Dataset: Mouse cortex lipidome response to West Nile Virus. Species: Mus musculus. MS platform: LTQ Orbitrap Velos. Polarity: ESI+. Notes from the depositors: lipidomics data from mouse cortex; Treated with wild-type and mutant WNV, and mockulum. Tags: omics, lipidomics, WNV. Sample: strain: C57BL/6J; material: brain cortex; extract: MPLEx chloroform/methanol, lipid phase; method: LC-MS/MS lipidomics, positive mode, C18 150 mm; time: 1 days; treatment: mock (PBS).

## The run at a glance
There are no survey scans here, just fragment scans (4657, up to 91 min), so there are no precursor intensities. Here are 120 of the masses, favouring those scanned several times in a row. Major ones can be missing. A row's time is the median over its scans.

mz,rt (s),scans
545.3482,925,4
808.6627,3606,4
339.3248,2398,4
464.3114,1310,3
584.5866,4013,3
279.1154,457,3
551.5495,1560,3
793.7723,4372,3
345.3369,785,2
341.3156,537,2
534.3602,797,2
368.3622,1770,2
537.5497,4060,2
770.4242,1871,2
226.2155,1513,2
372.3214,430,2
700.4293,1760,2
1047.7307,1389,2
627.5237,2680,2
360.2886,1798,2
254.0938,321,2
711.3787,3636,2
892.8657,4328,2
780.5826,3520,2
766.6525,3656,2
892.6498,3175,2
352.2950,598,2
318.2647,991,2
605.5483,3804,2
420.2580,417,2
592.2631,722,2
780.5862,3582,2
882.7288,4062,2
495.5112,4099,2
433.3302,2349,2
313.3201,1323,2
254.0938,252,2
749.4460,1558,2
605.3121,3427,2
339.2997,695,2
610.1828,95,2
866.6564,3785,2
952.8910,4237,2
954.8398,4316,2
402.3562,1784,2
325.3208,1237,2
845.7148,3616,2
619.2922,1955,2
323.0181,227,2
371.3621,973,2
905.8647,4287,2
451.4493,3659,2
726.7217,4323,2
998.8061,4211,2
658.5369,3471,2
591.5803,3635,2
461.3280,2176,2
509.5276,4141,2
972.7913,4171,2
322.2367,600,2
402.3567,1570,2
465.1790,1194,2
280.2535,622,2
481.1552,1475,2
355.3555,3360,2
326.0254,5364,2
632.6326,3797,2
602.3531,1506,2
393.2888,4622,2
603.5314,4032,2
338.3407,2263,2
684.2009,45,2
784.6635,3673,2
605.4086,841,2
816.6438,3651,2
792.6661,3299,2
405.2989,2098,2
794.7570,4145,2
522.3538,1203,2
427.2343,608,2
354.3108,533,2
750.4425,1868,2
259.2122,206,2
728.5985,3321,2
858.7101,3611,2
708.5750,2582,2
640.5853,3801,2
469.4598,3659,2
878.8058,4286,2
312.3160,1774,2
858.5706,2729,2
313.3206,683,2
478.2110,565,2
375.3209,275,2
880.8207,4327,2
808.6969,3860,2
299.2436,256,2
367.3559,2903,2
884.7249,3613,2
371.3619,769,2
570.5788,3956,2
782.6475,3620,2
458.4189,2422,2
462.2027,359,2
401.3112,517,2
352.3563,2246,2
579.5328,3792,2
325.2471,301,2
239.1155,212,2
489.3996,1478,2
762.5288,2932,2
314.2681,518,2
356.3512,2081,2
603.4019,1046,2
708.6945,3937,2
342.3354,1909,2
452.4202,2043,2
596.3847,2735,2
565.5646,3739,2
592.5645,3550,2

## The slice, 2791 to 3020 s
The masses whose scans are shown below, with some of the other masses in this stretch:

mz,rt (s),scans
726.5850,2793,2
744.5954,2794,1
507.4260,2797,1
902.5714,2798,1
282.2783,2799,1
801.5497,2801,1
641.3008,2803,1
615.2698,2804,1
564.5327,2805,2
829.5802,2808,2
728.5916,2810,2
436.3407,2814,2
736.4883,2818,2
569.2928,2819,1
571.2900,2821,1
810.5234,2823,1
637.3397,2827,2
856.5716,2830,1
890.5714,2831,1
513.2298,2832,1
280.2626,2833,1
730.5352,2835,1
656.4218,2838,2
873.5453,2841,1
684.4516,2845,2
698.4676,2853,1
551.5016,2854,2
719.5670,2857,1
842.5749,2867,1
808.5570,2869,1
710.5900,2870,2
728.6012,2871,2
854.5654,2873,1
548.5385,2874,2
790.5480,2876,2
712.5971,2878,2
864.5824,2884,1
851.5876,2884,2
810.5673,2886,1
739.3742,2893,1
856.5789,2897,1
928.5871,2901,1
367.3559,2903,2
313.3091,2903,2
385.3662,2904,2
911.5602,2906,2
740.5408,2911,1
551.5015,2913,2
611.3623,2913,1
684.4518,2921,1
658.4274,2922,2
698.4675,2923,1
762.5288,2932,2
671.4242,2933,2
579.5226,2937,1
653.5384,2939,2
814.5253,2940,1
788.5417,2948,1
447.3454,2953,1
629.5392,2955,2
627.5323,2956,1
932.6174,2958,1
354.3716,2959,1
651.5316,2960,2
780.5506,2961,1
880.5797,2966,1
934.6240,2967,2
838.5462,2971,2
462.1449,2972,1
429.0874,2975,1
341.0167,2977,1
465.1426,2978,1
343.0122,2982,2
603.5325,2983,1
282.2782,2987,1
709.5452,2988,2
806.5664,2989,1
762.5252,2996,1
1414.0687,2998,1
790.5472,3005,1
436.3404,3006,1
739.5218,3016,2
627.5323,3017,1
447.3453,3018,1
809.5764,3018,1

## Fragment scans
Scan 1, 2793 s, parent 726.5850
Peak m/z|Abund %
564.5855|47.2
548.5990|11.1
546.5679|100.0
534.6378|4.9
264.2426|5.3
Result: Composition C42H80NO8+; not identified further. This scan alone may not settle the call.

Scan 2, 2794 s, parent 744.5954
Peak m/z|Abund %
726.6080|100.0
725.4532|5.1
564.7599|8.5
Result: Tentative composition C42H82NO9+. Some main peaks are unassigned, so the spectrum may be mixed.

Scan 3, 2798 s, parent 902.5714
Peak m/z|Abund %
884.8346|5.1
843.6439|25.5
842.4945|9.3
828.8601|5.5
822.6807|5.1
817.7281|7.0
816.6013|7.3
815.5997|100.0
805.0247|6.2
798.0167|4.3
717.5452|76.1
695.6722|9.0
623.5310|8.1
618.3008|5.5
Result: Tentative composition C47H85NO13P+. Another ion of the same compound would help confirm this. Some main peaks are unassigned, so the spectrum may be mixed.

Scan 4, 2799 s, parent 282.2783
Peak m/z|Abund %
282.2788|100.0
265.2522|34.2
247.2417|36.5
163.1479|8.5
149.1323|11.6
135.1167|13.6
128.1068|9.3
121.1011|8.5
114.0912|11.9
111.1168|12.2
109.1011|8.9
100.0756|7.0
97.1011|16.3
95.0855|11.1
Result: Tentatively the lipid FA 18:1 amide (C18H35NO, [M+H]+). (p = 0.50).
Peak assignments: 95.0855 = C7H11+; 97.1011 = C7H13+; 100.0756 = C5H10NO+; 109.1011 = C8H13+; 111.1168 = C8H15+; 114.0912 = C6H12NO+; 121.1011 = C9H13+; 128.1068 = C7H14NO+; 135.1167 = C10H15+; 149.1323 = C11H17+; 247.2417 = C18H31+; 265.2522 = C18H33O+; 282.2788 = precursor

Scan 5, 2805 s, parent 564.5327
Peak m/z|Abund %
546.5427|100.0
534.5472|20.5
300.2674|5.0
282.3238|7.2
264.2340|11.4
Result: Reads as inorganic or metal-containing ion. (p = 0.80)

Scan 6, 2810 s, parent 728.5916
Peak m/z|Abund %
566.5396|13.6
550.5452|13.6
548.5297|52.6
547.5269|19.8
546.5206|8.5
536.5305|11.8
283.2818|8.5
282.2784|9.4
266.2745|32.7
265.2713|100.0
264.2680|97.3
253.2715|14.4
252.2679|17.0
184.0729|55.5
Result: Precursor loses C6H10O5 to 566.5396, C6H12O6 to 548.5297.

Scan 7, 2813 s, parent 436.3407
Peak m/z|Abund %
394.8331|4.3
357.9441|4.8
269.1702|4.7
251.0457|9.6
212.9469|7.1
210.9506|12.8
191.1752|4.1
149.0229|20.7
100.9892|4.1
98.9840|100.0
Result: Tentative composition C26H46NO4+. Some main peaks are unassigned, so the spectrum may be mixed.

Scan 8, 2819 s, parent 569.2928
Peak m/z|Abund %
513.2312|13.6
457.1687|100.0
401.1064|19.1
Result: Precursor loses C4H8 to 513.2312. Tentative formulas, best first: C29H45O11+ 0.60. The first would be C29H44O11 as [M+H]+. If C29H45O11+: fragments: 513.2312 C25H37O11+, 457.1687 C21H29O11+, 401.1064 C17H21O11+.

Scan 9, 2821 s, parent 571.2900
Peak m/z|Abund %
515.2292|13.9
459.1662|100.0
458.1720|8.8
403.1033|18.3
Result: [M+Na]+ of C27H50O7P2; best candidate, uncertain: Belfosdil, CCCCOP(=O)(CC(CCOc1ccccc1)CP(=O)(OCCCC)OCCCC)OCCCC. (p = 0.57).
Peak assignments: 403.1033 = C15H26NaO7P2+; 459.1662 = C19H34NaO7P2+; 515.2292 = C23H42NaO7P2+
Ranked candidates for C27H50O7P2 [M+Na]+: Belfosdil, CCCCOP(=O)(CC(CCOc1ccccc1)CP(=O)(OCCCC)OCCCC)OCCCC: 0.57; none of these: 0.43

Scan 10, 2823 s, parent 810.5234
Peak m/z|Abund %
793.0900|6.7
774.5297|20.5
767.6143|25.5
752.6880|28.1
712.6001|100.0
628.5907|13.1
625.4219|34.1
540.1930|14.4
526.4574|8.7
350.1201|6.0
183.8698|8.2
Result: Tentative composition C42H78NNaO10P+.

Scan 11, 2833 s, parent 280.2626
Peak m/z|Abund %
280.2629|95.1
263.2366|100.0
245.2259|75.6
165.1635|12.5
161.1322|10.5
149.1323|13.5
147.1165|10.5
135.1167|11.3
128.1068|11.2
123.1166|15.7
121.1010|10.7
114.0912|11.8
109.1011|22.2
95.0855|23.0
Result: Probably FA 18:2 amide, C18H33NO, as [M+H]+. (p = 0.73).
Peak assignments: 95.0855 = C7H11+; 109.1011 = C8H13+; 114.0912 = C6H12NO+; 121.1010 = C9H13+; 123.1166 = C9H15+; 128.1068 = C7H14NO+; 135.1167 = C10H15+; 147.1165 = C11H15+; 149.1323 = C11H17+; 165.1635 = C12H21+; 245.2259 = C18H29+; 263.2366 = C18H31O+; 280.2629 = precursor

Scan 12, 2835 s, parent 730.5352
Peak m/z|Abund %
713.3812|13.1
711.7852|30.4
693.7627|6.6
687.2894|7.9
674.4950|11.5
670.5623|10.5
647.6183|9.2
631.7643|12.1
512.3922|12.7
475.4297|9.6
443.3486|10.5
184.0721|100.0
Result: Fragments are those of a phosphatidylcholine. Mass fits PC 32:2, C40H76NO8P, as [M+H]+.
Peak assignments: 184.0721 = C5H15NO4P+

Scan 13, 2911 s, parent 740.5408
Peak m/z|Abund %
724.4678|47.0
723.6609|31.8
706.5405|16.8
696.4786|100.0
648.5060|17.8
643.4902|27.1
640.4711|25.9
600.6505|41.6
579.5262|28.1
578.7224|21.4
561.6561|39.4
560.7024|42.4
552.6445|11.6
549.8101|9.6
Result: Tentative composition C38H79NO10P+.

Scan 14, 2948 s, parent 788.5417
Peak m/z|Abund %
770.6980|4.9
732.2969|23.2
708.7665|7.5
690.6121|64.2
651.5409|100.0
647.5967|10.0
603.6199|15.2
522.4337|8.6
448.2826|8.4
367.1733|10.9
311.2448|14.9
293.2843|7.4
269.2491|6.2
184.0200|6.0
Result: Tentative composition C42H79NO10P+. This scan alone may not settle the call.

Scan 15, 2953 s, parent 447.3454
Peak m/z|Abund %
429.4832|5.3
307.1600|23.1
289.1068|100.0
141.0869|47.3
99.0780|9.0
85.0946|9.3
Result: Tentative composition C28H47O4+. Some main peaks are unassigned, so the spectrum may be mixed.

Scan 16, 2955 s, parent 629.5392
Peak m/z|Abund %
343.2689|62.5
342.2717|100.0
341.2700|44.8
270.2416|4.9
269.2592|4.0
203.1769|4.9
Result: Tentative composition C41H71O4+. The selected precursor is its M+2 isotope peak.

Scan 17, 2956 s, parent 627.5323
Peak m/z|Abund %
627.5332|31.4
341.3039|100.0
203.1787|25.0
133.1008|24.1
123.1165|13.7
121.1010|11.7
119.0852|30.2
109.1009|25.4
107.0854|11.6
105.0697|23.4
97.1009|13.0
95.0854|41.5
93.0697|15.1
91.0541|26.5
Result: Tentative composition C41H71O4+.
Peak assignments: 91.0541 = C7H7+; 93.0697 = C7H9+; 95.0854 = C7H11+; 97.1009 = C7H13+; 105.0697 = C8H9+; 107.0854 = C8H11+; 109.1009 = C8H13+; 119.0852 = C9H11+; 121.1010 = C9H13+; 123.1165 = C9H15+; 133.1008 = C10H13+; 203.1787 = C15H23+; 341.3039 = C21H41O3+; 627.5332 = precursor

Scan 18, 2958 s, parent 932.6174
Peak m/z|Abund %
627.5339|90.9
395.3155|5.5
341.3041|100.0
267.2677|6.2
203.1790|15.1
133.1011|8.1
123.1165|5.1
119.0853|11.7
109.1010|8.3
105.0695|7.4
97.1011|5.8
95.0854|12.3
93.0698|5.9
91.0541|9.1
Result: Low-mass fragments fit 133.1011 C10H13+, 123.1165 C9H15+, 119.0853 C9H11+, 109.1010 C8H13+, 105.0695 C8H9+, 97.1011 C7H13+, 95.0854 C7H11+, 93.0698 C7H9+, 91.0541 C7H7+.

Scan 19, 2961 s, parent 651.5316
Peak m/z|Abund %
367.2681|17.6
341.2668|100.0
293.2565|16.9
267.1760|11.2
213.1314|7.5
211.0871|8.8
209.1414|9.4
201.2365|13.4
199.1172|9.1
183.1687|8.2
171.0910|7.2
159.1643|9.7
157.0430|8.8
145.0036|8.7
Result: C43H71O4+; most likely C43H72O5 as [M+H-H2O]+. No structure assigned. (p = 0.88). Likely class: Glycerolipids. This scan alone may not settle the call.
Peak assignments: 341.2668 = C20H37O4+

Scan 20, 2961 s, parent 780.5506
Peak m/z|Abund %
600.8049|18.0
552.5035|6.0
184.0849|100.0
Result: Tentative composition C44H79NO8P+. (p = 0.80)

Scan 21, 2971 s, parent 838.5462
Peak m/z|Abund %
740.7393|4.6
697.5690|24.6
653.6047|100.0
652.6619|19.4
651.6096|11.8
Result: Composition C46H79NO10P+; not identified further. The selected precursor is its M+2 isotope peak.

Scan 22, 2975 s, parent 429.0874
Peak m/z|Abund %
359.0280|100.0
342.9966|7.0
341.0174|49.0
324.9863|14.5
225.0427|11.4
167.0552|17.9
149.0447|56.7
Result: Reads as siloxane background ion. (p = 0.95)

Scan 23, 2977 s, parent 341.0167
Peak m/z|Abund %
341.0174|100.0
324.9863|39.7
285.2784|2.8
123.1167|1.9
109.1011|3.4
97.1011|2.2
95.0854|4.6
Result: Low-mass fragments fit 109.1011 C8H13+, 97.1011 C7H13+, 95.0854 C7H11+. Tentative formulas, best first: C10H15O9P2+ 0.25.

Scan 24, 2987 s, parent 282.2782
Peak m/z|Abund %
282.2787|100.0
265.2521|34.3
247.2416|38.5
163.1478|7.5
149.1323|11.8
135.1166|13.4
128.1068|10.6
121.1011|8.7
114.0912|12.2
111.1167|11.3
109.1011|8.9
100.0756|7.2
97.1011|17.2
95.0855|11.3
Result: Tentatively the lipid FA 18:1 amide (C18H35NO, [M+H]+). (p = 0.53).
Peak assignments: 95.0855 = C7H11+; 97.1011 = C7H13+; 100.0756 = C5H10NO+; 109.1011 = C8H13+; 111.1167 = C8H15+; 114.0912 = C6H12NO+; 121.1011 = C9H13+; 128.1068 = C7H14NO+; 135.1166 = C10H15+; 149.1323 = C11H17+; 247.2416 = C18H31+; 265.2521 = C18H33O+; 282.2787 = precursor

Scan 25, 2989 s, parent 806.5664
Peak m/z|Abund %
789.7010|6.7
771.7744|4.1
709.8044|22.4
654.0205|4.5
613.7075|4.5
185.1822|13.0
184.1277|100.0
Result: Composition C46H81NO8P+; not identified further. This scan alone may not settle the call. Some main peaks are unassigned, so the spectrum may be mixed.

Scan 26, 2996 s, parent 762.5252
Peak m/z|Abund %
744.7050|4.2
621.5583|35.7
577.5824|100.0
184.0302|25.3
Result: Composition C40H77NO10P+; not identified further. This scan alone may not settle the call.

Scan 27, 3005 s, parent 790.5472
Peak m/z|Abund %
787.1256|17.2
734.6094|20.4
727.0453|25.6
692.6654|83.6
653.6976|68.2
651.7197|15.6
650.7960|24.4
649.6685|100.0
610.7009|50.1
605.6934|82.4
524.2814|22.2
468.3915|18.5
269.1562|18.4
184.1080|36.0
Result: Tentative composition C42H79NO10P+. The selected precursor is its M+2 isotope peak.

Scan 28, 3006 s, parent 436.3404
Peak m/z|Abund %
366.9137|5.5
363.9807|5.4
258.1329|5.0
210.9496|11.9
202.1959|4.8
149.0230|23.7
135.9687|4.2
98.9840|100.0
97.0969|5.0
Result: Tentative composition C26H46NO4+. Some main peaks are unassigned, so the spectrum may be mixed.

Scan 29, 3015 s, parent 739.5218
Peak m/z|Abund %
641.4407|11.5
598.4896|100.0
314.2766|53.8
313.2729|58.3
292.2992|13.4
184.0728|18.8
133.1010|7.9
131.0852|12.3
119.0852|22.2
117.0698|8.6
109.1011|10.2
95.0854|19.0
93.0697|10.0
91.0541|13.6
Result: Low-mass fragments fit 133.1010 C10H13+, 131.0852 C10H11+, 119.0852 C9H11+, 117.0698 C9H9+, 109.1011 C8H13+, 95.0854 C7H11+, 93.0697 C7H9+, 91.0541 C7H7+.

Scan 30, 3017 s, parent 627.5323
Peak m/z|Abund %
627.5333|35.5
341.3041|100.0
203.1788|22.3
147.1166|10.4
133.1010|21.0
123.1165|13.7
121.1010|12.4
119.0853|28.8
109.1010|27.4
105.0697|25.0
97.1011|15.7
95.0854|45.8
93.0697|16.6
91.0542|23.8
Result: Tentative composition C41H71O4+.
Peak assignments: 91.0542 = C7H7+; 93.0697 = C7H9+; 95.0854 = C7H11+; 97.1011 = C7H13+; 105.0697 = C8H9+; 109.1010 = C8H13+; 119.0853 = C9H11+; 121.1010 = C9H13+; 123.1165 = C9H15+; 133.1010 = C10H13+; 147.1166 = C11H15+; 203.1788 = C15H23+; 341.3041 = C21H41O3+; 627.5333 = precursor

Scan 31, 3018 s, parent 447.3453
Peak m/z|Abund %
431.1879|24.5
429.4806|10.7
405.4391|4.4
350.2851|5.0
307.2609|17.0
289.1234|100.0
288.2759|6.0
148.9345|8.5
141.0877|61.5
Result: Tentative composition C28H47O4+. This scan alone may not settle the call. Some main peaks are unassigned, so the spectrum may be mixed.

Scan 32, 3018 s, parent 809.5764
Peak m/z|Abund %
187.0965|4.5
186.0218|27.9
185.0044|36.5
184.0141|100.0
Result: Tentative composition C45H82N2O8P+. This scan alone may not settle the call.

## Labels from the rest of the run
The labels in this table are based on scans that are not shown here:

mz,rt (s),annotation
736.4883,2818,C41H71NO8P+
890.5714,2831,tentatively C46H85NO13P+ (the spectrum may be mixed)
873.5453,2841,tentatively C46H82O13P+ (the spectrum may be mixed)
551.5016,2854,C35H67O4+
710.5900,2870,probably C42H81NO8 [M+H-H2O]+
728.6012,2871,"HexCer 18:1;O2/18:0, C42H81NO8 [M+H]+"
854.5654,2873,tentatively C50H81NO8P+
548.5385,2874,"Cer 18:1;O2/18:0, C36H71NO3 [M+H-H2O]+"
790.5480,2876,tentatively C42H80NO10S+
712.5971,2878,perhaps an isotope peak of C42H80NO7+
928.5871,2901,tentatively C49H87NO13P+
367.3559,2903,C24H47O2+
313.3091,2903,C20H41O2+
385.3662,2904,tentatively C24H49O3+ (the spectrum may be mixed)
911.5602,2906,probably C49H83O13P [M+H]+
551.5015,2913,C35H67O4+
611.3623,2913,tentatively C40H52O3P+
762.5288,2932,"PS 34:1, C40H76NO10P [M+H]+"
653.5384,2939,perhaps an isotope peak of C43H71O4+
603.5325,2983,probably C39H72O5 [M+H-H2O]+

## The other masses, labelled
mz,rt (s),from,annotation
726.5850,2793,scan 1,probably C42H80NO8+
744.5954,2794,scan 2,tentatively C42H82NO9+ (the spectrum may be mixed)
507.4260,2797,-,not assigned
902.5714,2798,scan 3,tentatively C47H85NO13P+ (the spectrum may be mixed)
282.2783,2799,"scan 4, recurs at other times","tentatively FA 18:1 amide, C18H35NO [M+H]+, usually a lab contaminant (perhaps background, or a peak's tail)"
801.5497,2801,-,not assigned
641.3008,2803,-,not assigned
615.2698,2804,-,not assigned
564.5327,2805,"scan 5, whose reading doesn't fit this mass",not assigned
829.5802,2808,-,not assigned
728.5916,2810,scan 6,not assigned
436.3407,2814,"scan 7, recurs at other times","tentatively C26H46NO4+ (the spectrum may be mixed) (perhaps background, or a peak's tail)"
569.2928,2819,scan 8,not assigned
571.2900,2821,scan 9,"tentatively Belfosdil, C27H50O7P2 [M+Na]+"
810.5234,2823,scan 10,tentatively C42H78NNaO10P+
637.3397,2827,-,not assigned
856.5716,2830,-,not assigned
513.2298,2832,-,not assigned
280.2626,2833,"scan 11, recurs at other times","likely FA 18:2 amide, C18H33NO [M+H]+ (perhaps background, or a peak's tail)"
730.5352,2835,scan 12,"PC 32:2, C40H76NO8P [M+H]+"
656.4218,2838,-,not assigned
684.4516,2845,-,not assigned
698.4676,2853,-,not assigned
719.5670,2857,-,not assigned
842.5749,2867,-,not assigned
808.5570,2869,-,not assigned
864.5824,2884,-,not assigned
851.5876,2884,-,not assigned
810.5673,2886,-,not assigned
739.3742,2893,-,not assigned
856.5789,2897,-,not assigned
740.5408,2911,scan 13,tentatively C38H79NO10P+
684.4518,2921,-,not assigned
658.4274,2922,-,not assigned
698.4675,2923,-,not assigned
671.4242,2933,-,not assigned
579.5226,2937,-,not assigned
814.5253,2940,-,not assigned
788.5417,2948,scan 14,tentatively C42H79NO10P+
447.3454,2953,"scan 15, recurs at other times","tentatively C28H47O4+ (the spectrum may be mixed) (perhaps background, or a peak's tail)"
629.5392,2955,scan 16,perhaps an isotope peak of C41H71O4+
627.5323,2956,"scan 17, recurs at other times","tentatively C41H71O4+ (perhaps background, or a peak's tail)"
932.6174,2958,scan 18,not assigned
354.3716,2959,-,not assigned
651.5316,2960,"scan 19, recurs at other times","probably C43H72O5 [M+H-H2O]+ (perhaps background, or a peak's tail)"
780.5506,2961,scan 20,tentatively C44H79NO8P+
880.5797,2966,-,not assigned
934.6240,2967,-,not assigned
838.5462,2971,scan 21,perhaps an isotope peak of C46H79NO10P+
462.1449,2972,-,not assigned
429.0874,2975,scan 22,probably a siloxane background ion
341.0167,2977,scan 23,not assigned
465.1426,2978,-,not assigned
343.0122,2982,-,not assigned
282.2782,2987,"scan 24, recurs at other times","tentatively FA 18:1 amide, C18H35NO [M+H]+, usually a lab contaminant (perhaps background, or a peak's tail)"
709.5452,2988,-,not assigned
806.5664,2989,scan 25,probably C46H81NO8P+ (the spectrum may be mixed)
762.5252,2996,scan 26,probably C40H77NO10P+
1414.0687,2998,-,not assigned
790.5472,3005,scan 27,perhaps an isotope peak of C42H79NO10P+
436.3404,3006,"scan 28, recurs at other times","tentatively C26H46NO4+ (the spectrum may be mixed) (perhaps background, or a peak's tail)"
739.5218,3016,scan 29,not assigned
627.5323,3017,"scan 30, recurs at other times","tentatively C41H71O4+ (perhaps background, or a peak's tail)"
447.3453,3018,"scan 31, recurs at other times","tentatively C28H47O4+ (the spectrum may be mixed) (perhaps background, or a peak's tail)"
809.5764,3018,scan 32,tentatively C45H82N2O8P+